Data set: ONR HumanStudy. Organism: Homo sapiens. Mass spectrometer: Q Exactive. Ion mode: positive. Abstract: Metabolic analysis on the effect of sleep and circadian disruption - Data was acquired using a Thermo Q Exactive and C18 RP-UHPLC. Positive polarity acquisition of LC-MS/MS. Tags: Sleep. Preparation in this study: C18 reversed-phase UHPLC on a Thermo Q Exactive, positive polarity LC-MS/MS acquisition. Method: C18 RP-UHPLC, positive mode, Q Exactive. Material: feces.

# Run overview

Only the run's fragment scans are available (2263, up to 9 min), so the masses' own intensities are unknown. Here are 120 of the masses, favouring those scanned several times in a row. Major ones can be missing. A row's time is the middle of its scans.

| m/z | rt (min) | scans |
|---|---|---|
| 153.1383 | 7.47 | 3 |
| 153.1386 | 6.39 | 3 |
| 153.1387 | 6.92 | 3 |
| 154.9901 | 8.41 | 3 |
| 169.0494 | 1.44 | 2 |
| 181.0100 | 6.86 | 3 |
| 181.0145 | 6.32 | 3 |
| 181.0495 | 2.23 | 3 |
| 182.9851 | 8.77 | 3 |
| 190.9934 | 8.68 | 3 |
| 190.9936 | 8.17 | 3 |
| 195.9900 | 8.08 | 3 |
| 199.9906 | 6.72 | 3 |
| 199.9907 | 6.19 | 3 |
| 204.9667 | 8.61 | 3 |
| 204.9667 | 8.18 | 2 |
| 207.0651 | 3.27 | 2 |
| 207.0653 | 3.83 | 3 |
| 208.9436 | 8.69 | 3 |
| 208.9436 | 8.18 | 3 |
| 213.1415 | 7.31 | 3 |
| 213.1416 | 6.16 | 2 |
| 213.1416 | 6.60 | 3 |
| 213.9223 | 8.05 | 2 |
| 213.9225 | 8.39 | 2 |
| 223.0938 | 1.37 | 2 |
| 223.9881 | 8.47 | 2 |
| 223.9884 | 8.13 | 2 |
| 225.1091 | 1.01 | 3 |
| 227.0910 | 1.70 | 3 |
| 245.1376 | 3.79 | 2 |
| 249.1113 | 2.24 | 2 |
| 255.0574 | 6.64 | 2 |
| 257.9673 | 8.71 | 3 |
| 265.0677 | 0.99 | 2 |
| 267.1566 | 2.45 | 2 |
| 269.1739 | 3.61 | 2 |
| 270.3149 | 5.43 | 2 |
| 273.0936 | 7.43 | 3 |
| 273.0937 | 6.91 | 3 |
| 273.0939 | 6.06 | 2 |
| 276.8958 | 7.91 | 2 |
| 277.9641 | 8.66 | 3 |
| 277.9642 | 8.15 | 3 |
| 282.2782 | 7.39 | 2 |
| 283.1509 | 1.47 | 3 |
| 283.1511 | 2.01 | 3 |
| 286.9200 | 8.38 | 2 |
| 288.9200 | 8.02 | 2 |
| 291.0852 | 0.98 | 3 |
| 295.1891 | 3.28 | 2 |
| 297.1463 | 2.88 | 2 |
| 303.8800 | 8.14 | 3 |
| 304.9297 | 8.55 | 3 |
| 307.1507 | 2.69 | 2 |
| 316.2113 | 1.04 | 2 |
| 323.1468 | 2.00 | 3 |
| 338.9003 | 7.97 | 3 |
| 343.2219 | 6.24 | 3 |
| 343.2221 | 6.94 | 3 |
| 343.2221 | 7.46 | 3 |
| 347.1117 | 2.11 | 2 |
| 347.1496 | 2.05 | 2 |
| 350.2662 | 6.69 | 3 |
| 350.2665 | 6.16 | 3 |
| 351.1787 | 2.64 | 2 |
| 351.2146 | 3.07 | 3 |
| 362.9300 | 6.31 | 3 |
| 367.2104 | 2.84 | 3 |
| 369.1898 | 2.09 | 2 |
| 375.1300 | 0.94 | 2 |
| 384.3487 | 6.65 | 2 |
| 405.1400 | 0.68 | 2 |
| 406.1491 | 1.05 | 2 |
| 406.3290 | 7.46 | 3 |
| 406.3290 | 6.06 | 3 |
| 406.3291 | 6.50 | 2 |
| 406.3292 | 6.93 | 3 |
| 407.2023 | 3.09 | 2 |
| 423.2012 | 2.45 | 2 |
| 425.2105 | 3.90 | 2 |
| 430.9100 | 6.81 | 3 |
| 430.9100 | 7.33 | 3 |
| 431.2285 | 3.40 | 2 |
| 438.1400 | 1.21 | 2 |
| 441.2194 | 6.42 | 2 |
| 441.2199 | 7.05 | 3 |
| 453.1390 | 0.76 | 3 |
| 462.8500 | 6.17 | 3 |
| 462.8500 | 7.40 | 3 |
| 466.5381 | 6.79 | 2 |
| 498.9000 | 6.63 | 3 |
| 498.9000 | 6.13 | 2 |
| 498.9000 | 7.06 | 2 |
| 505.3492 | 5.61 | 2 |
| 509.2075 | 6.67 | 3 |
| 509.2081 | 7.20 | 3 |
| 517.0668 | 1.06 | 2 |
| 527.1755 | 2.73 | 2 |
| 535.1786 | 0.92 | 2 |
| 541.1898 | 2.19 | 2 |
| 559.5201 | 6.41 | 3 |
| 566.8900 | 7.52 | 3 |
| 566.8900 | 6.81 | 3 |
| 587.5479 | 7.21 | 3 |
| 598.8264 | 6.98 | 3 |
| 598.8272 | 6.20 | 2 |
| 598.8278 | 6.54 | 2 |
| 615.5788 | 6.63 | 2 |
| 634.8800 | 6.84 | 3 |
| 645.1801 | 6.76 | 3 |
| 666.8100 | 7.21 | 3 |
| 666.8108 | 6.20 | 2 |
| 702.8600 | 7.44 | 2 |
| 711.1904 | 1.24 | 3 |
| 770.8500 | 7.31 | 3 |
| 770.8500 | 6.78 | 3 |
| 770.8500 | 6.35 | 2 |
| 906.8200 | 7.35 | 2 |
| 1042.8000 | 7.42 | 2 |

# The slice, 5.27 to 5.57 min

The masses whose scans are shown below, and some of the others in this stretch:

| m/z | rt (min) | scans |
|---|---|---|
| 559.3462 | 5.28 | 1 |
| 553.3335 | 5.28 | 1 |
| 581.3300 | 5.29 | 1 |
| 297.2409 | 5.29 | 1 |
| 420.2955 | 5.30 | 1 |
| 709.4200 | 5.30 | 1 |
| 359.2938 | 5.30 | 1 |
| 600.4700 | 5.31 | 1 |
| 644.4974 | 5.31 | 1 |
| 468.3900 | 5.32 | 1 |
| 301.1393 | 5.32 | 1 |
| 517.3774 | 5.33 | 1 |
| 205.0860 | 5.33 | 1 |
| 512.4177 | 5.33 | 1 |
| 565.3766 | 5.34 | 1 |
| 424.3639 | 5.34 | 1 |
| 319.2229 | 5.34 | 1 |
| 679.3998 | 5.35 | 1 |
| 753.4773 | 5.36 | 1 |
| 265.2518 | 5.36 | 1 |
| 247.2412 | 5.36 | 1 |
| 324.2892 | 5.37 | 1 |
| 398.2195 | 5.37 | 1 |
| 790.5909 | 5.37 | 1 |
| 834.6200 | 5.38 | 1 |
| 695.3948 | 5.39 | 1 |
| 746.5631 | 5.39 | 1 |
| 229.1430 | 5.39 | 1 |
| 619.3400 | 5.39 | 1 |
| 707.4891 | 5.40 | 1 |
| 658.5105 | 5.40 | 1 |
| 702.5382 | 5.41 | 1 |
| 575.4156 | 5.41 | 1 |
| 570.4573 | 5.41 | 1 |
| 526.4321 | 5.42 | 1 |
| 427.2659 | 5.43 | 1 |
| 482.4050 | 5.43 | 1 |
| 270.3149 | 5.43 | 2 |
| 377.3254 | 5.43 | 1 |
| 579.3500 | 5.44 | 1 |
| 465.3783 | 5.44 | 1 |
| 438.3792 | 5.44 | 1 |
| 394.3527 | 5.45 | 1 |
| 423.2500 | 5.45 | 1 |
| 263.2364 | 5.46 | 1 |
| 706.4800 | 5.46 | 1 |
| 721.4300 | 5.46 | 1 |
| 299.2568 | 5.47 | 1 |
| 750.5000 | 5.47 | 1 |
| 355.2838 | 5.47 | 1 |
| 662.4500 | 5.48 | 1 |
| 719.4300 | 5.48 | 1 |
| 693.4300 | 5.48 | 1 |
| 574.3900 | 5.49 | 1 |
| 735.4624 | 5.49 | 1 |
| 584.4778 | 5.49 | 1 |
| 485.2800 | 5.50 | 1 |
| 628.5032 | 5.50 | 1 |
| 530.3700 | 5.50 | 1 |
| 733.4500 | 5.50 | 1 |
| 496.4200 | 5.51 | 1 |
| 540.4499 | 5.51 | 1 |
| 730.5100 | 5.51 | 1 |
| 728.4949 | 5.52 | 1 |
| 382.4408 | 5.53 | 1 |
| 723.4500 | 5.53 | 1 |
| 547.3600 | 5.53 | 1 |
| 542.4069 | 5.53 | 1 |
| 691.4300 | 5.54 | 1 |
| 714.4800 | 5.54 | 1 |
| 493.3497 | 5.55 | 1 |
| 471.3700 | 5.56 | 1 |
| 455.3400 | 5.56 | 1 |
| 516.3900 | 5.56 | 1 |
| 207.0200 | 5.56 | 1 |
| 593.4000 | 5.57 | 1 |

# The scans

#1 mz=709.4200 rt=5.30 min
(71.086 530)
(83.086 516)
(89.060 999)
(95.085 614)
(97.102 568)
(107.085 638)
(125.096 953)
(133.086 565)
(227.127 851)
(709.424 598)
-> Fragments with one fitting formula: 107.085 C8H11+, 97.102 C7H13+, 95.085 C7H11+, 89.060 C4H9O2+, 83.086 C6H11+, 71.086 C5H11+. Often a marker: 89.060 (polyethylene glycol unit); isomers are possible.

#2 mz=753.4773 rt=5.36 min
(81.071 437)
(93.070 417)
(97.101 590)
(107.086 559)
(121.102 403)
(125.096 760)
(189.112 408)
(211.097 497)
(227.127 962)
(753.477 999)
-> Best ion formula, uncertain: C41H69O12+.
Peak assignments:
- 753.477 = C41H69O12+ (precursor)
- 227.127 = C12H19O4+
- 211.097 = C11H15O4+
- 189.112 = C9H17O4+
- 125.096 = C8H13O+
- 107.086 = C8H11+
- 97.101 = C7H13+
- 93.070 = C7H9+
- 81.071 = C6H9+

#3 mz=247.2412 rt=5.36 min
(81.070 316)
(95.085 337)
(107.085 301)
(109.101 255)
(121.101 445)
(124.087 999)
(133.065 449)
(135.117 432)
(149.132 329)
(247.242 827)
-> Composition C18H31+; not identified further.
Possible structures (probability):
- 0.16 octadeca-7,9,12-trien-6-ol, CCCCCC=CCC=CC=CC(O)CCCCC as [M+H-H2O]+
- 0.08 octadeca-9,12,15-trien-8-ol, CCC=CCC=CCC=CC(O)CCCCCCC as [M+H-H2O]+
- 0.06 octadeca-3,6,9,12-tetraene, CCC=CCC=CCC=CCC=CCCCCC as [M+H]+
- 0.70 not listed
Peak assignments:
- 247.242 = C18H31+ (precursor)
- 149.132 = C11H17+ (loss of C7H14)
- 135.117 = C10H15+
- 121.101 = C9H13+
- 109.101 = C8H13+
- 107.085 = C8H11+
- 95.085 = C7H11+
- 81.070 = C6H9+

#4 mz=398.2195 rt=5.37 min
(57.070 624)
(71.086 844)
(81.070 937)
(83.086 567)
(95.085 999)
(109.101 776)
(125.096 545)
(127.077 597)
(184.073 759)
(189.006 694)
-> Fragments with one fitting formula: 109.101 C8H13+, 95.085 C7H11+, 83.086 C6H11+, 81.070 C6H9+, 71.086 C5H11+, 57.070 C4H9+.

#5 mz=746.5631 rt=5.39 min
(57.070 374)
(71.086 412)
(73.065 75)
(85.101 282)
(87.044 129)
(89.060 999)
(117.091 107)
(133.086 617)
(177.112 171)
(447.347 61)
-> C37H80NO13+; most likely C37H76O13 as [M+NH4]+. No structure assigned.
Peak assignments:
- 177.112 = C8H17O4+
- 133.086 = C6H13O3+
- 117.091 = C6H13O2+
- 89.060 = C4H9O2+
- 87.044 = C4H7O2+
- 85.101 = C6H13+
- 73.065 = C4H9O+
- 71.086 = C5H11+
- 57.070 = C4H9+

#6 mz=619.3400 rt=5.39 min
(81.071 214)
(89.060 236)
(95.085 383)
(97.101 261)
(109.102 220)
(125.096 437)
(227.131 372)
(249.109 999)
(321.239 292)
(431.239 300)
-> Fragments with one fitting formula: 97.101 C7H13+, 95.085 C7H11+, 89.060 C4H9O2+, 81.071 C6H9+. Often a marker: 89.060 (polyethylene glycol unit); isomers are possible.

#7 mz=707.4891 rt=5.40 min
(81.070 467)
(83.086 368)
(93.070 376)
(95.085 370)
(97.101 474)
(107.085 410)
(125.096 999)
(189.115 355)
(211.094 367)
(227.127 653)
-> Fragments with one fitting formula: 107.085 C8H11+, 97.101 C7H13+, 95.085 C7H11+, 93.070 C7H9+, 83.086 C6H11+, 81.070 C6H9+.

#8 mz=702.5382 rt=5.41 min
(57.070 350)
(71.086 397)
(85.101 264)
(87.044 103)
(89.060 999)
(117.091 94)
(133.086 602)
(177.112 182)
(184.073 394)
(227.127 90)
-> Fragments with one fitting formula: 89.060 C4H9O2+, 87.044 C4H7O2+, 85.101 C6H13+, 71.086 C5H11+, 57.070 C4H9+. Often a marker: 89.060 (polyethylene glycol unit); isomers are possible.

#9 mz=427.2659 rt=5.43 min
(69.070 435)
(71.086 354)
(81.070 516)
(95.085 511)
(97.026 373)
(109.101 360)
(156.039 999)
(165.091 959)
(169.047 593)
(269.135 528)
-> Fragments with one fitting formula: 109.101 C8H13+, 95.085 C7H11+, 81.070 C6H9+, 71.086 C5H11+, 69.070 C5H9+. Formula candidates: C21H40NaO7+, score 0.15.

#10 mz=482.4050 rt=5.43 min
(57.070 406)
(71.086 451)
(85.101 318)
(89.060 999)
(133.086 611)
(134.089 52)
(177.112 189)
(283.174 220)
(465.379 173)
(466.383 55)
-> C25H56NO7+; most likely C25H52O7 as [M+NH4]+. No structure assigned. Likely class: Organooxygen compounds.
Peak assignments:
- 465.379 = C25H53O7+ (loss of NH3)
- 283.174 = C12H27O7+
- 85.101 = C6H13+
- 71.086 = C5H11+
- 57.070 = C4H9+

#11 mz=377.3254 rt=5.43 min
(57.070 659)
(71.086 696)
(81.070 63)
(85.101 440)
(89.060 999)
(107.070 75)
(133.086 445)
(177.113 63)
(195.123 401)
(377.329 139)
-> [M+H]+ of C21H44O5; a weak lead is 2-[2-[2-(2-tridecoxyethoxy)ethoxy]ethoxy]ethanol, CCCCCCCCCCCCCOCCOCCOCCOCCO or something close to it. Likely class: Organooxygen compounds.
Peak assignments:
- 377.329 = C21H45O5+ (precursor)
- 195.123 = C8H19O5+
- 107.070 = C4H11O3+
- 85.101 = C6H13+
- 81.070 = C6H9+
- 71.086 = C5H11+
- 57.070 = C4H9+

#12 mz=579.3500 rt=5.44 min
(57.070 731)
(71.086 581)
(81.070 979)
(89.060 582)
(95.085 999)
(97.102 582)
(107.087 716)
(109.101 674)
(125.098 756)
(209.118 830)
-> [M+Na]+ of C30H52O9; a weak lead is CCCCCCCCCc1ccc(OCCOCCOCCOCCOCCOCCOCCC(=O)O)cc1 or something close to it. Another ion of the same compound would help confirm this.
Peak assignments:
- 209.118 = C12H17O3+
- 109.101 = C8H13+
- 97.102 = C7H13+
- 95.085 = C7H11+
- 89.060 = C4H9O2+
- 81.070 = C6H9+
- 71.086 = C5H11+
- 57.070 = C4H9+

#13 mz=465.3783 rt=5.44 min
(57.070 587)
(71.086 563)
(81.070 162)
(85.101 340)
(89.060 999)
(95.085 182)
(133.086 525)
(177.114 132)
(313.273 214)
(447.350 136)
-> Appears at about the same time as scan 10, and together they fit one molecule, C25H52O7, as [M+NH4]+ there and [M+H]+ here. That would make the ion C25H53O7+.
Peak assignments:
- 95.085 = C7H11+
- 85.101 = C6H13+
- 81.070 = C6H9+
- 71.086 = C5H11+
- 57.070 = C4H9+

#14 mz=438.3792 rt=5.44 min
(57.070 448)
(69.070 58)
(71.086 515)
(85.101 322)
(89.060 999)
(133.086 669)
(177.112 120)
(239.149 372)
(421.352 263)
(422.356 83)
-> C23H52NO6+; most likely C23H48O6 as [M+NH4]+. No structure assigned.
Peak assignments:
- 421.352 = C23H49O6+ (loss of NH3)
- 239.149 = C10H23O6+
- 85.101 = C6H13+
- 71.086 = C5H11+
- 69.070 = C5H9+
- 57.070 = C4H9+

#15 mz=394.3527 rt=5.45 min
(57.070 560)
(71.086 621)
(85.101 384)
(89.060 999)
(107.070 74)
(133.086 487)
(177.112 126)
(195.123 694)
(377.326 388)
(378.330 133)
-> Comes out with scan 11, and the two masses fit one molecule, C21H44O5, as [M+H]+ there and [M+NH4]+ here. So this ion is probably C21H48NO5+.
Peak assignments:
- 377.326 = C21H45O5+ (loss of NH3)
- 195.123 = C8H19O5+
- 107.070 = C4H11O3+
- 85.101 = C6H13+
- 71.086 = C5H11+
- 57.070 = C4H9+

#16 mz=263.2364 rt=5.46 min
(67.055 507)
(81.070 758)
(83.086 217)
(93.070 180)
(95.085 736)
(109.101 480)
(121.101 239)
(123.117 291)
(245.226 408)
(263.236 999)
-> Composition C18H31O+; not identified further.
Peak assignments:
- 263.236 = C18H31O+ (precursor)
- 245.226 = C18H29+ (loss of H2O)
- 123.117 = C9H15+
- 121.101 = C9H13+
- 109.101 = C8H13+
- 95.085 = C7H11+
- 93.070 = C7H9+
- 83.086 = C6H11+
- 81.070 = C6H9+
- 67.055 = C5H7+

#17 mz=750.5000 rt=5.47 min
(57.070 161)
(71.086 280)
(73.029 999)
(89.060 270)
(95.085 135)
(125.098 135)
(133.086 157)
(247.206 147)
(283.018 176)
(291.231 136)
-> C38H72NO13+; most likely C38H68O13 as [M+NH4]+. No structure assigned. Likely class: Phenol ethers. A better scan would help confirm this.
Possible structures for C38H68O13 [M+NH4]+ (probability):
- 0.09 CCCCCCCCCc1ccc(OCCOCCOCCOCCOCCOCCOCCOCCOCCOCCOCCC(=O)O)cc1
- 0.07 CCCCCCCCCc1ccc(OCCOCCOCCOCCOCCOCCOCCOCCOCCOCCOCC(=O)OC)cc1
- 0.07 CCCCCCCCCc1ccc(OCCOCCOCCOCCOCCOCCOCCOCCOCCOCCOCCOC=O)cc1 (in silico)
- 0.77 not listed
Peak assignments:
- 291.231 = C19H31O2+
- 283.018 = C7H9NO11+•
- 247.206 = C17H27O+
- 133.086 = C6H13O3+
- 95.085 = C7H11+
- 89.060 = C4H9O2+
- 73.029 = C3H5O2+
- 71.086 = C5H11+
- 57.070 = C4H9+

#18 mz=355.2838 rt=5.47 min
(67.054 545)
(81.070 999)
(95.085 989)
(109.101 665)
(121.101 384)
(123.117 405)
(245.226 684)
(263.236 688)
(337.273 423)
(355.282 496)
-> C21H39O4+; most likely C21H38O4 as [M+H]+. No structure assigned.
Peak assignments:
- 355.282 = C21H39O4+ (precursor)
- 337.273 = C21H37O3+ (loss of H2O)
- 263.236 = C18H31O+ (loss of C3H8O3)
- 245.226 = C18H29+
- 123.117 = C9H15+
- 121.101 = C9H13+
- 109.101 = C8H13+
- 95.085 = C7H11+
- 81.070 = C6H9+
- 67.054 = C5H7+

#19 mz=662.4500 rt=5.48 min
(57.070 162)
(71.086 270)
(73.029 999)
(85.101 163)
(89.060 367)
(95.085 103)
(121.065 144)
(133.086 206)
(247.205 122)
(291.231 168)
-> C34H64NO11+; most likely C34H60O11 as [M+NH4]+. No structure assigned.
Peak assignments:
- 291.231 = C19H31O2+
- 247.205 = C17H27O+
- 133.086 = C6H13O3+
- 121.065 = C8H9O+
- 95.085 = C7H11+
- 89.060 = C4H9O2+
- 85.101 = C6H13+
- 73.029 = C3H5O2+
- 71.086 = C5H11+
- 57.070 = C4H9+

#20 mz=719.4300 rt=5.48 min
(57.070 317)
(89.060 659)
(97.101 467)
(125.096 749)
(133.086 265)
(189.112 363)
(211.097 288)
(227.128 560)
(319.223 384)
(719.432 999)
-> Fragments with one fitting formula: 97.101 C7H13+, 89.060 C4H9O2+, 57.070 C4H9+. Often a marker: 89.060 (polyethylene glycol unit); isomers are possible.

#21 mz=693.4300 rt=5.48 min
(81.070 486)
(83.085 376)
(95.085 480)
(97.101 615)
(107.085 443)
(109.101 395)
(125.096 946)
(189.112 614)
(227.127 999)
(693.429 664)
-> Fragments with one fitting formula: 109.101 C8H13+, 107.085 C8H11+, 97.101 C7H13+, 95.085 C7H11+, 83.085 C6H11+, 81.070 C6H9+.

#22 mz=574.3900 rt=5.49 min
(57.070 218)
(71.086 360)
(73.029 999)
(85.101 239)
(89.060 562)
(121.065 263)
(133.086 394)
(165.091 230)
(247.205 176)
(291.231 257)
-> Appears at about the same time as scan 12, and the two masses fit one molecule, C30H52O9, as [M+Na]+ there and [M+NH4]+ here. [M+NH4]+ of C30H52O9; a weak lead is CCCCCCCCCc1ccc(OCCOCCOCCOCCOCCOCCOCCC(=O)O)cc1 or something close to it.
Possible structures for C30H52O9 [M+NH4]+ (probability):
- 0.21 CCCCCCCCCc1ccc(OCCOCCOCCOCCOCCOCCOCCC(=O)O)cc1
- 0.05 CCCCCCCCCc1ccc(OCCOCCOCCOCCOCCOCCOCCOC=O)cc1 (in silico)
- 0.74 not listed
Peak assignments:
- 291.231 = C19H31O2+
- 247.205 = C17H27O+
- 165.091 = C10H13O2+
- 133.086 = C6H13O3+
- 121.065 = C8H9O+
- 89.060 = C4H9O2+
- 85.101 = C6H13+
- 73.029 = C3H5O2+
- 71.086 = C5H11+
- 57.070 = C4H9+

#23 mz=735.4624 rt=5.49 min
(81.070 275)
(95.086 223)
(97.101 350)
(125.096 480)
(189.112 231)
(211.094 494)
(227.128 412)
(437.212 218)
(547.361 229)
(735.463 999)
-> Best ion formula, uncertain: C39H68NaO11+.
Peak assignments:
- 735.463 = C39H68NaO11+ (precursor)
- 437.212 = C21H34NaO8+
- 227.128 = C12H19O4+
- 211.094 = C9H16NaO4+
- 189.112 = C9H17O4+
- 125.096 = C8H13O+
- 97.101 = C7H13+
- 95.086 = C7H11+
- 81.070 = C6H9+

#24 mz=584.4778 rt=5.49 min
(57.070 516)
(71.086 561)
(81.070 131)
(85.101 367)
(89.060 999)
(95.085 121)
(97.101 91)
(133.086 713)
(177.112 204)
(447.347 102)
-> Fragments with one fitting formula: 97.101 C7H13+, 95.085 C7H11+, 89.060 C4H9O2+, 85.101 C6H13+, 81.070 C6H9+, 71.086 C5H11+, 57.070 C4H9+. Often a marker: 89.060 (polyethylene glycol unit); isomers are possible.

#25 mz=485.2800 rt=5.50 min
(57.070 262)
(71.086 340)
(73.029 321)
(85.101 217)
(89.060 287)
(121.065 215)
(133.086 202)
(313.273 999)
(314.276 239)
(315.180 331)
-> Fragments with one fitting formula: 89.060 C4H9O2+, 85.101 C6H13+, 73.029 C3H5O2+, 71.086 C5H11+, 57.070 C4H9+. Often a marker: 89.060 (polyethylene glycol unit); isomers are possible.

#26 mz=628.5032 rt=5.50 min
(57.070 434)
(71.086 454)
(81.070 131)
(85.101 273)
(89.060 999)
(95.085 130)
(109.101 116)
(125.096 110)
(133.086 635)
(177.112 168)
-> C32H70NO10+; most likely C32H66O10 as [M+NH4]+. No structure assigned.
Possible structures for C32H66O10 [M+NH4]+ (probability):
- 0.50 CCCCCCCCCCCCCCOCCOCCOCCOCCOCCOCCOCCOCCOCCO
- 0.50 not listed
Peak assignments:
- 177.112 = C8H17O4+
- 133.086 = C6H13O3+
- 125.096 = C8H13O+
- 109.101 = C8H13+
- 95.085 = C7H11+
- 89.060 = C4H9O2+
- 85.101 = C6H13+
- 81.070 = C6H9+
- 71.086 = C5H11+
- 57.070 = C4H9+

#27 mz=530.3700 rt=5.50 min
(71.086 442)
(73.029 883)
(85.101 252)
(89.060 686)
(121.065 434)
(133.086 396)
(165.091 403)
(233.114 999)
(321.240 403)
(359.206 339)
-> C28H52NO8+; most likely C28H48O8 as [M+NH4]+. No structure assigned. A better scan would help confirm this.
Peak assignments:
- 359.206 = C18H31O7+
- 165.091 = C10H13O2+
- 121.065 = C8H9O+
- 85.101 = C6H13+
- 73.029 = C3H5O2+
- 71.086 = C5H11+

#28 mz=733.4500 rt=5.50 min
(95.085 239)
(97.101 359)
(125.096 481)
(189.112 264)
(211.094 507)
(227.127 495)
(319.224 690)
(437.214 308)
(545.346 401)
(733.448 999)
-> Best ion formula, uncertain: C39H66NaO11+.
Peak assignments:
- 733.448 = C39H66NaO11+ (precursor)
- 437.214 = C21H34NaO8+
- 319.224 = C18H32NaO3+
- 227.127 = C12H19O4+
- 211.094 = C9H16NaO4+
- 189.112 = C9H17O4+
- 125.096 = C8H13O+
- 97.101 = C7H13+
- 95.085 = C7H11+

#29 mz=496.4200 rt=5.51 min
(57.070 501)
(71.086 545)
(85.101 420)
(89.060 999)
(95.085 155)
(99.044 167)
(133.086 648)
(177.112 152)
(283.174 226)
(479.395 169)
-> [M+NH4]+ of C26H54O7; a weak lead is 3,6,9,12,15,18-Hexaoxadotriacontan-1-ol, CCCCCCCCCCCCCCOCCOCCOCCOCCOCCOCCO or something close to it.
Peak assignments:
- 479.395 = C26H55O7+ (loss of NH3)
- 283.174 = C12H27O7+
- 99.044 = C5H7O2+
- 95.085 = C7H11+
- 85.101 = C6H13+
- 71.086 = C5H11+
- 57.070 = C4H9+

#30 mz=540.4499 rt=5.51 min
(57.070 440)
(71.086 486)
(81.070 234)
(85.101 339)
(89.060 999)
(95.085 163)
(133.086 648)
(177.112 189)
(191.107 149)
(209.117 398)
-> Best ion formula, uncertain: C28H62NO8+. A better scan would help confirm this.
Possible structures for C28H58O8 [M+NH4]+ (probability):
- 0.26 CCCCCCCCCCCCCCOCCOCCOCCOCCOCCOCCOCCO
- 0.74 not listed
Peak assignments:
- 209.117 = C12H17O3+
- 191.107 = C12H15O2+
- 95.085 = C7H11+
- 85.101 = C6H13+
- 81.070 = C6H9+
- 71.086 = C5H11+
- 57.070 = C4H9+

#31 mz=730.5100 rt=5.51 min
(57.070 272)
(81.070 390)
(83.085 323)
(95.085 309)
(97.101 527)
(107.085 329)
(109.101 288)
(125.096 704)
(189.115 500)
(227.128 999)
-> Composition C39H72NO11+; not identified further.
Peak assignments:
- 227.128 = C12H19O4+
- 189.115 = C12H15NO+•
- 125.096 = C8H13O+
- 109.101 = C8H13+
- 107.085 = C8H11+
- 97.101 = C7H13+
- 95.085 = C7H11+
- 83.085 = C6H11+
- 81.070 = C6H9+
- 57.070 = C4H9+

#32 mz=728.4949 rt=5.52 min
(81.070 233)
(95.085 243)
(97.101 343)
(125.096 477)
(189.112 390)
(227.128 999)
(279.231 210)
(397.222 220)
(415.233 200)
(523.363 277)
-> Best ion formula, uncertain: C39H70NO11+.
Peak assignments:
- 523.363 = C30H51O7+
- 415.233 = C21H35O8+
- 397.222 = C21H33O7+
- 279.231 = C18H31O2+
- 227.128 = C12H19O4+
- 189.112 = C9H17O4+
- 125.096 = C8H13O+
- 97.101 = C7H13+
- 95.085 = C7H11+
- 81.070 = C6H9+

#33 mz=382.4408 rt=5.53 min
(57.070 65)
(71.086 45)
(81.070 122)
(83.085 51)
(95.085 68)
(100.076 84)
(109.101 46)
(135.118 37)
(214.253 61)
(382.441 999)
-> Best ion formula, uncertain: C26H56N+.

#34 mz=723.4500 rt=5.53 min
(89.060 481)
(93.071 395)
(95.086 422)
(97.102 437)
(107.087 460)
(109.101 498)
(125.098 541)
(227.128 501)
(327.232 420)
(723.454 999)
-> Fragments with one fitting formula: 109.101 C8H13+, 97.102 C7H13+, 95.086 C7H11+, 93.071 C7H9+, 89.060 C4H9O2+. Often a marker: 89.060 (polyethylene glycol unit); isomers are possible.

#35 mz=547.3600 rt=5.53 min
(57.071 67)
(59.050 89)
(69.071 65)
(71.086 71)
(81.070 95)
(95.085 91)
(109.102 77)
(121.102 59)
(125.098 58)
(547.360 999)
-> C30H52NaO7+; most likely C30H52O7 as [M+Na]+. No structure assigned.
Peak assignments:
- 547.360 = C30H52NaO7+ (precursor)
- 95.085 = C7H11+
- 81.070 = C6H9+
- 71.086 = C5H11+
- 69.071 = C5H9+
- 59.050 = C3H7O+
- 57.071 = C4H9+

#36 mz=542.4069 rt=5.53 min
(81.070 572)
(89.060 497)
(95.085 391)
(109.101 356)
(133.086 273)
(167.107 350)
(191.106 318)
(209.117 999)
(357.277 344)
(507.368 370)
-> Appears at about the same time as scan 35, and together they fit one molecule, C30H52O7, as [M+Na]+ there and [M+NH4]+ here. The ion is then C30H56NO7+.
Peak assignments:
- 507.368 = C30H51O6+ (loss of H2O + NH3)
- 209.117 = C12H17O3+
- 191.106 = C12H15O2+
- 167.107 = C10H15O2+
- 109.101 = C8H13+
- 95.085 = C7H11+
- 81.070 = C6H9+

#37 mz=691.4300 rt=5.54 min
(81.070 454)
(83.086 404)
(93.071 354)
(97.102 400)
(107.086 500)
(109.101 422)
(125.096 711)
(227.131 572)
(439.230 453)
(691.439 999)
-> Fragments with one fitting formula: 125.096 C8H13O+, 109.101 C8H13+, 107.086 C8H11+, 97.102 C7H13+, 93.071 C7H9+, 83.086 C6H11+, 81.070 C6H9+.

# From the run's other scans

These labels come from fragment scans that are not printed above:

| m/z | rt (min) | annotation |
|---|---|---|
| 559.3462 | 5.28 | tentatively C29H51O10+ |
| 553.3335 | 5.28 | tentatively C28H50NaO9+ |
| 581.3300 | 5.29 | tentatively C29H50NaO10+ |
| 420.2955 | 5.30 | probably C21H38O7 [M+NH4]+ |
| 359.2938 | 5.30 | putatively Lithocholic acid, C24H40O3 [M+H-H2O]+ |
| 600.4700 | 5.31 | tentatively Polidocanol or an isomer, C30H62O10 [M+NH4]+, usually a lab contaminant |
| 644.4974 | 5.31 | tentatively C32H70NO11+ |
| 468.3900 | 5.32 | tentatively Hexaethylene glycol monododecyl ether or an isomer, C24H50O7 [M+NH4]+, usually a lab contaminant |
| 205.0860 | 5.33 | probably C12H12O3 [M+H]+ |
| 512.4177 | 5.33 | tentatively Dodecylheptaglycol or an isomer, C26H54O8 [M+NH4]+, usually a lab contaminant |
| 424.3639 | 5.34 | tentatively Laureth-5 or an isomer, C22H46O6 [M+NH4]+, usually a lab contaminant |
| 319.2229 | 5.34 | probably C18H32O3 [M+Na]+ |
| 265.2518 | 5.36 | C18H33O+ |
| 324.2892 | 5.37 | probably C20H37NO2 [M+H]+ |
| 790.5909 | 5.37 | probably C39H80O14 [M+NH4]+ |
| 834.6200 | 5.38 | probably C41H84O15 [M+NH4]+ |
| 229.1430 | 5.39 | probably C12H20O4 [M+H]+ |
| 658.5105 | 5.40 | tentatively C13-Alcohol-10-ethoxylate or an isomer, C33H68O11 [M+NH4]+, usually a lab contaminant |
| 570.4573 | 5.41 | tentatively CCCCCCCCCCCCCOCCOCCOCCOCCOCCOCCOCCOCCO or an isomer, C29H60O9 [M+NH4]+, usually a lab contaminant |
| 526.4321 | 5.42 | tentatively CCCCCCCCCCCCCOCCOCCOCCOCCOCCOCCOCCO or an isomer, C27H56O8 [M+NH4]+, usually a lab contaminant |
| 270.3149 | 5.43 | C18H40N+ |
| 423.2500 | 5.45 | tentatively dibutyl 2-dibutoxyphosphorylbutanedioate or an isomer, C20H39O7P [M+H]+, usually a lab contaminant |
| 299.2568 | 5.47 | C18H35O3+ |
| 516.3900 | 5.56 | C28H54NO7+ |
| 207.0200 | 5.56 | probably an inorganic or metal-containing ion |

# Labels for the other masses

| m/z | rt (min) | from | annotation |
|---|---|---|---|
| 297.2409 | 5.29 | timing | probably [M+H]+ of the molecule that gives 319.2229 (C18H32O3) |
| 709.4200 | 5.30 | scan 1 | no label |
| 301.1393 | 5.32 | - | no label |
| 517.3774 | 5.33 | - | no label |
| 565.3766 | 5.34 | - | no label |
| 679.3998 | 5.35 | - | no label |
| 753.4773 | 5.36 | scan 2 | tentatively C41H69O12+ |
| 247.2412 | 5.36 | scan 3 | C18H31+ |
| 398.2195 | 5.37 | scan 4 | no label |
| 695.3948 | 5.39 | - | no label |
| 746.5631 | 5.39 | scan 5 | probably C37H76O13 [M+NH4]+ |
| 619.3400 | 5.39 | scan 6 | no label |
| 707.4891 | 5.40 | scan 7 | no label |
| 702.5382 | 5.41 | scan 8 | no label |
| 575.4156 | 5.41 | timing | probably [M+Na]+ of the molecule that gives 570.4573 (tentatively CCCCCCCCCCCCCOCCOCCOCCOCCOCCOCCOCCOCCO or an isomer), usually a lab contaminant |
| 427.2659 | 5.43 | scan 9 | no label |
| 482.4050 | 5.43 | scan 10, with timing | probably [M+NH4]+ of the molecule that gives 465.3783 (C25H52O7) |
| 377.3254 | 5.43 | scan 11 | tentatively 2-[2-[2-(2-tridecoxyethoxy)ethoxy]ethoxy]ethanol or an isomer, C21H44O5 [M+H]+, usually a lab contaminant |
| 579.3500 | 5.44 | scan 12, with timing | probably [M+Na]+ of the molecule that gives 574.3900 (C30H52O9), usually a lab contaminant |
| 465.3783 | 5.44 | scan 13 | probably C25H52O7 [M+H]+ |
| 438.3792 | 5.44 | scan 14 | probably C23H48O6 [M+NH4]+, in a PEG-type series, so probably a contaminant |
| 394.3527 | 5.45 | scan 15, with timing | probably [M+NH4]+ of the molecule that gives 377.3254 (C21H44O5), usually a lab contaminant |
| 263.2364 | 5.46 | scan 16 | C18H31O+ |
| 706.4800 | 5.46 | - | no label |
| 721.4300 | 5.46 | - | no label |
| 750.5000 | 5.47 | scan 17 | probably C38H68O13 [M+NH4]+ |
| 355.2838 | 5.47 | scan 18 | probably C21H38O4 [M+H]+ |
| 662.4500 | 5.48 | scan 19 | probably C34H60O11 [M+NH4]+ |
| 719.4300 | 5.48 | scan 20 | no label |
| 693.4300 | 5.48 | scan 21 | no label |
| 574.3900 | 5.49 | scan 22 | tentatively CCCCCCCCCc1ccc(OCCOCCOCCOCCOCCOCCOCCC(=O)O)cc1 or an isomer, C30H52O9 [M+NH4]+, usually a lab contaminant |
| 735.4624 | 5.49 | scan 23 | tentatively C39H68NaO11+ |
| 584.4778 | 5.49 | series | likely an ethoxylated polymer, in a series 44.026 Da apart in neutral mass |
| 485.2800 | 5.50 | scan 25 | no label |
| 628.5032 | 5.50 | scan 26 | probably C32H66O10 [M+NH4]+, in a PEG-type series, so probably a contaminant |
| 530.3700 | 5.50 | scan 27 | probably C28H48O8 [M+NH4]+ |
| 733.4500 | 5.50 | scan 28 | tentatively C39H66NaO11+ |
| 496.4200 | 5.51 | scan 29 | tentatively 3,6,9,12,15,18-Hexaoxadotriacontan-1-ol or an isomer, C26H54O7 [M+NH4]+, usually a lab contaminant |
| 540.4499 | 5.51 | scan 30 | tentatively C28H62NO8+, in a PEG-type series, so probably a contaminant |
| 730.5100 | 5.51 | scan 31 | C39H72NO11+ |
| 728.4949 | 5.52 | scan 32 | tentatively C39H70NO11+ |
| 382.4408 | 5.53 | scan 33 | tentatively C26H56N+ |
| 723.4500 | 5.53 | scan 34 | no label |
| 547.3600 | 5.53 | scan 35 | probably C30H52O7 [M+Na]+ |
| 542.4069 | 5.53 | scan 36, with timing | probably [M+NH4]+ of the molecule that gives 547.3600 (C30H52O7) |
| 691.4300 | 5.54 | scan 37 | no label |
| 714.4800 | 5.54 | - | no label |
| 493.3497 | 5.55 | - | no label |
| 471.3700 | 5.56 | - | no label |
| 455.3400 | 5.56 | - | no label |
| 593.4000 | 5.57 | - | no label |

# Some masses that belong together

- At 5.34 min, 2 masses probably come from one molecule, C18H32O3: 319.2229 [M+Na]+ and 297.2409 [M+H]+.
- At 5.41 min, 2 masses probably come from one molecule, tentatively CCCCCCCCCCCCCOCCOCCOCCOCCOCCOCCOCCOCCO or an isomer (C29H60O9), usually a lab contaminant: 570.4573 [M+NH4]+ and 575.4156 [M+Na]+.
- At 5.43 min, 2 masses probably come from one molecule, tentatively 2-[2-[2-(2-tridecoxyethoxy)ethoxy]ethoxy]ethanol or an isomer (C21H44O5), usually a lab contaminant: 377.3254 [M+H]+ and 394.3527 [M+NH4]+.
- At 5.44 min, 2 masses probably come from one molecule, C25H52O7: 465.3783 [M+H]+ and 482.4050 [M+NH4]+.
- At 5.49 min, 2 masses probably come from one molecule, tentatively CCCCCCCCCc1ccc(OCCOCCOCCOCCOCCOCCOCCC(=O)O)cc1 or an isomer (C30H52O9), usually a lab contaminant: 574.3900 [M+NH4]+ and 579.3500 [M+Na]+.
- At 5.53 min, 2 masses probably come from one molecule, C30H52O7: 547.3600 [M+Na]+ and 542.4069 [M+NH4]+.